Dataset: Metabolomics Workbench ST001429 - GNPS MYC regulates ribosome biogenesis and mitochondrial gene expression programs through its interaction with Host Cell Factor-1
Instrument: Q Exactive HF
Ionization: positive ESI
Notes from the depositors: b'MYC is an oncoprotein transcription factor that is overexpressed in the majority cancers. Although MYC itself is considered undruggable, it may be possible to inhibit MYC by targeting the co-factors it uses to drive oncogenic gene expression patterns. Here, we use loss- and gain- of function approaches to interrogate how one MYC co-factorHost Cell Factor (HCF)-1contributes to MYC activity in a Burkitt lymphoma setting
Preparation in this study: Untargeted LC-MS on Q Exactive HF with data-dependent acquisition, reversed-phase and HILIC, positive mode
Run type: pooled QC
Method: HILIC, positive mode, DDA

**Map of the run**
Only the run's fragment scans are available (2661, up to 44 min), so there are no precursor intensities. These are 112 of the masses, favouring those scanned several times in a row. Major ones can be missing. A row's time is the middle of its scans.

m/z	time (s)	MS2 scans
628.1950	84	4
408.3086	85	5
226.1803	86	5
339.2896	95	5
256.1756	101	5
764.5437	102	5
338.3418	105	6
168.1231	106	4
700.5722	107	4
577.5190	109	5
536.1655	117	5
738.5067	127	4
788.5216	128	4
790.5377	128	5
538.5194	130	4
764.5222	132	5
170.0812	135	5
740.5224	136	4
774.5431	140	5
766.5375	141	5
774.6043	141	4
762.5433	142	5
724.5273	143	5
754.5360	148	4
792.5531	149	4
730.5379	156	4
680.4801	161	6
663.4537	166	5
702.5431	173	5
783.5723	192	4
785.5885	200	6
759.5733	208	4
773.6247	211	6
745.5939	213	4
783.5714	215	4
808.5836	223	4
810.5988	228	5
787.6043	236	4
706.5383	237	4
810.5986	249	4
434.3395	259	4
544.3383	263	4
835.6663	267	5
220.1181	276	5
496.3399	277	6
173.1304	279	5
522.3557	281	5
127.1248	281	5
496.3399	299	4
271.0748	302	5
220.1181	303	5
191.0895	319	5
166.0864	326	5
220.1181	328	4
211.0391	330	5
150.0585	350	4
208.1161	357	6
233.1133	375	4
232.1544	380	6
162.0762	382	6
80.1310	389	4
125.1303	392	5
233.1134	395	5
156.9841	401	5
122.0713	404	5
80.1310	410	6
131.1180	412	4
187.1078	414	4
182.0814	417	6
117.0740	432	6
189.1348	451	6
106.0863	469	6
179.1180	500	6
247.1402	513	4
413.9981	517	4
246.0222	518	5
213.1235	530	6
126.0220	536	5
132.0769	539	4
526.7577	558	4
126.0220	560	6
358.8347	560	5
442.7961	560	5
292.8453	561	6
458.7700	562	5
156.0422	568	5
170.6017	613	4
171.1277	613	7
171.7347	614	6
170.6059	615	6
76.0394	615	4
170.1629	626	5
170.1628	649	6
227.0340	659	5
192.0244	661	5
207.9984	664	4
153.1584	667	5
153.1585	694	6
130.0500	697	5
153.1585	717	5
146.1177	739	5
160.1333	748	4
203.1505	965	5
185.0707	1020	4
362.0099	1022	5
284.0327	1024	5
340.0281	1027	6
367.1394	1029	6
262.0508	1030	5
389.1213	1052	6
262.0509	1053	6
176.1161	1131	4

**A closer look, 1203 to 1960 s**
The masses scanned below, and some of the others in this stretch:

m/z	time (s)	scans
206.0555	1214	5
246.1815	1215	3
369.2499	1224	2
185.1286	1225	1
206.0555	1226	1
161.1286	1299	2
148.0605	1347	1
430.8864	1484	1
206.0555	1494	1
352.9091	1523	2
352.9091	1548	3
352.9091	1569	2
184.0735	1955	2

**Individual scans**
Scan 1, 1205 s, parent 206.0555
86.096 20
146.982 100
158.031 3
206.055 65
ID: [M+Na]+ of C5H14NO4P; best candidate, uncertain: Phosphocholine, C[N+](C)(C)CCOP(=O)([O-])O. Likely class: Organic phosphonic acids and derivatives.
Candidates for C5H14NO4P [M+Na]+, with the chance of each:
0.68 Phosphocholine, C[N+](C)(C)CCOP(=O)([O-])O
0.03 [(1R)-1-hydroxy-2-(trimethylamino)ethyl]phosphonate, C[N+](C)(C)CC(O)P(=O)([O-])O
0.29 something else
Peak assignments:
86.096: C5H12N+
146.982: C2H5NaO4P+ (C3H9N lost)
206.055: C5H14NNaO4P+ precursor

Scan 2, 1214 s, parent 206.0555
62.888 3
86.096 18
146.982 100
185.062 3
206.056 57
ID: [M+Na]+ of C5H14NO4P; best candidate, uncertain: Phosphocholine, C[N+](C)(C)CCOP(=O)([O-])O. Likely class: Organic phosphonic acids and derivatives.
Candidates for C5H14NO4P [M+Na]+, with the chance of each:
0.68 Phosphocholine, C[N+](C)(C)CCOP(=O)([O-])O
0.32 something else
Peak assignments:
86.096: C5H12N+
146.982: C2H5NaO4P+ (C3H9N lost)
206.056: C5H14NNaO4P+ precursor

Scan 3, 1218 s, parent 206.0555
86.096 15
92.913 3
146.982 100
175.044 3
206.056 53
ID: [M+Na]+ of C5H14NO4P; best candidate, uncertain: Phosphocholine, C[N+](C)(C)CCOP(=O)([O-])O. Likely class: Organic phosphonic acids and derivatives.
Candidates for C5H14NO4P [M+Na]+, with the chance of each:
0.68 Phosphocholine, C[N+](C)(C)CCOP(=O)([O-])O
0.32 something else
Peak assignments:
86.096: C5H12N+
146.982: C2H5NaO4P+ (C3H9N lost)
206.056: C5H14NNaO4P+ precursor

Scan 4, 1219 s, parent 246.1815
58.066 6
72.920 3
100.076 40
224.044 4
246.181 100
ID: C11H24N3O3+; most likely C11H23N3O3 as [M+H]+. No structure assigned.
Peak assignments:
58.066: C3H8N+
100.076: C5H10NO+
246.181: C11H24N3O3+ precursor

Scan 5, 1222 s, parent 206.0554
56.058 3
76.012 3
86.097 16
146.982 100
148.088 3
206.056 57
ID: Likely Phosphocholine, C[N+](C)(C)CCOP(=O)([O-])O or a close isomer (C5H14NO4P, [M+Na]+).
Candidates for C5H14NO4P [M+Na]+, with the chance of each:
0.41 Phosphocholine, C[N+](C)(C)CCOP(=O)([O-])O
0.59 something else
Peak assignments:
86.097: C5H12N+
146.982: C2H5NaO4P+ (C3H9N lost)
206.056: C5H14NNaO4P+ precursor

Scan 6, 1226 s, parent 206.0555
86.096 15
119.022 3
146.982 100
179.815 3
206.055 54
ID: [M+Na]+ of C5H14NO4P; best candidate, uncertain: Phosphocholine, C[N+](C)(C)CCOP(=O)([O-])O. Likely class: Organic phosphonic acids and derivatives.
Candidates for C5H14NO4P [M+Na]+, with the chance of each:
0.68 Phosphocholine, C[N+](C)(C)CCOP(=O)([O-])O
0.03 [(1R)-1-hydroxy-2-(trimethylamino)ethyl]phosphonate, C[N+](C)(C)CC(O)P(=O)([O-])O
0.29 something else
Peak assignments:
86.096: C5H12N+
146.982: C2H5NaO4P+ (C3H9N lost)
206.055: C5H14NNaO4P+ precursor

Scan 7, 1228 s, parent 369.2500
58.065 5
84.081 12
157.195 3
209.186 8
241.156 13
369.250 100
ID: Ion formula probably C18H33N4O4+.
Candidates for C18H32N4O4 [M+H]+, with the chance of each:
0.11 CCOC(=O)C1CCCN1C(=O)C1CCCN1C(=O)C(N)CCCCN (in silico)
0.89 something else
Peak assignments:
58.065: C3H8N+
84.081: C5H10N+
157.195: C11H25+
241.156: C12H21N2O3+
369.250: C18H33N4O4+ precursor

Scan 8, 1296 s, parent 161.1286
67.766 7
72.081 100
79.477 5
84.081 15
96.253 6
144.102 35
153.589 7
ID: Composition C7H17N2O2+; not identified further. Likely class: Carboxylic acids and derivatives.
Peak assignments:
72.081: C4H10N+ (C3H7NO2 lost)
84.081: C5H10N+ (C2H7NO2 lost)
144.102: C7H14NO2+ (NH3 lost)

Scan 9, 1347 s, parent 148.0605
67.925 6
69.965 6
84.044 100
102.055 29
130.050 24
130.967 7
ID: Likely glutamic acid, NC(CCC(=O)O)C(=O)O or a close isomer (C5H9NO4, [M+H]+). Likely class: Carboxylic acids and derivatives.
Candidates for C5H9NO4 [M+H]+, with the chance of each:
0.47 glutamic acid, NC(CCC(=O)O)C(=O)O
0.53 something else
Peak assignments:
84.044: C4H6NO+ (CH2O2 + H2O lost)
102.055: C4H8NO2+ (CH2O2 lost)
130.050: C5H8NO3+ (H2O lost)

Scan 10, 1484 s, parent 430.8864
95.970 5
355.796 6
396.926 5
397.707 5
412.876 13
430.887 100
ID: Reads as inorganic or metal-containing ion.

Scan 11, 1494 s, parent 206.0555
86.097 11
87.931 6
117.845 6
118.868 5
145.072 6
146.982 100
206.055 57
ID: [M+Na]+ of C5H14NO4P; best candidate, uncertain: Phosphocholine, C[N+](C)(C)CCOP(=O)([O-])O. Likely class: Organic phosphonic acids and derivatives.
Candidates for C5H14NO4P [M+Na]+, with the chance of each:
0.62 Phosphocholine, C[N+](C)(C)CCOP(=O)([O-])O
0.03 [(1R)-1-hydroxy-2-(trimethylamino)ethyl]phosphonate, C[N+](C)(C)CC(O)P(=O)([O-])O
0.35 something else
Peak assignments:
86.097: C5H12N+
146.982: C2H5NaO4P+ (C3H9N lost)
206.055: C5H14NNaO4P+ precursor

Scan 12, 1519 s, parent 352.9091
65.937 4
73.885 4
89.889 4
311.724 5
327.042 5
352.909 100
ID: Reads as inorganic or metal-containing ion.

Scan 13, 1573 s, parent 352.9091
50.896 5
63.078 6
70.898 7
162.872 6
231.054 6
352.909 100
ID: Reads as inorganic or metal-containing ion.

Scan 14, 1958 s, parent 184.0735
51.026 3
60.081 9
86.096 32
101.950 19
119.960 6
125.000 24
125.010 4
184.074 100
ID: [M]+ of C5H15NO4P, probably Phosphocholine, C[N+](C)(C)CCOP(=O)([O-])O.
Candidates for C5H14NO4P [M]+, with the chance of each:
0.82 Phosphocholine, C[N+](C)(C)CCOP(=O)([O-])O
0.18 something else
Peak assignments:
60.081: C3H10N+ protonated trimethylamine
86.096: C5H12N+ (H3PO4 lost)
125.000: C2H6O4P+ (C3H9N lost)
184.074: C5H15NO4P+ precursor

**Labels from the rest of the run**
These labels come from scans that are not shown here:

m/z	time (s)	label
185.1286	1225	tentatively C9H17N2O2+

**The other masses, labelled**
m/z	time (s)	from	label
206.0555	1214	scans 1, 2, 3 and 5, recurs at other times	likely Phosphocholine or an isomer, C5H14NO4P [M+Na]+ (perhaps background, or a peak's tail)
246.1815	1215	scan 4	probably C11H23N3O3 [M+H]+
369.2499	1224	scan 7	tentatively C18H33N4O4+
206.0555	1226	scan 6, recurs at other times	tentatively Phosphocholine, C5H14NO4P [M+Na]+ (perhaps background, or a peak's tail)
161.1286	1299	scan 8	C7H17N2O2+
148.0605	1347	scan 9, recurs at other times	likely glutamic acid or an isomer, C5H9NO4 [M+H]+ (perhaps background, or a peak's tail)
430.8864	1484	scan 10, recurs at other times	probably an inorganic or metal-containing ion (perhaps background, or a peak's tail)
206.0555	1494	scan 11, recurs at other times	tentatively Phosphocholine, C5H14NO4P [M+Na]+ (perhaps background, or a peak's tail)
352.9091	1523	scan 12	probably an inorganic or metal-containing ion
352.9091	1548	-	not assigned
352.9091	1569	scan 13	probably an inorganic or metal-containing ion
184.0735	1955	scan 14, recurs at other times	likely Phosphocholine, C5H15NO4P [M]+ (perhaps background, or a peak's tail)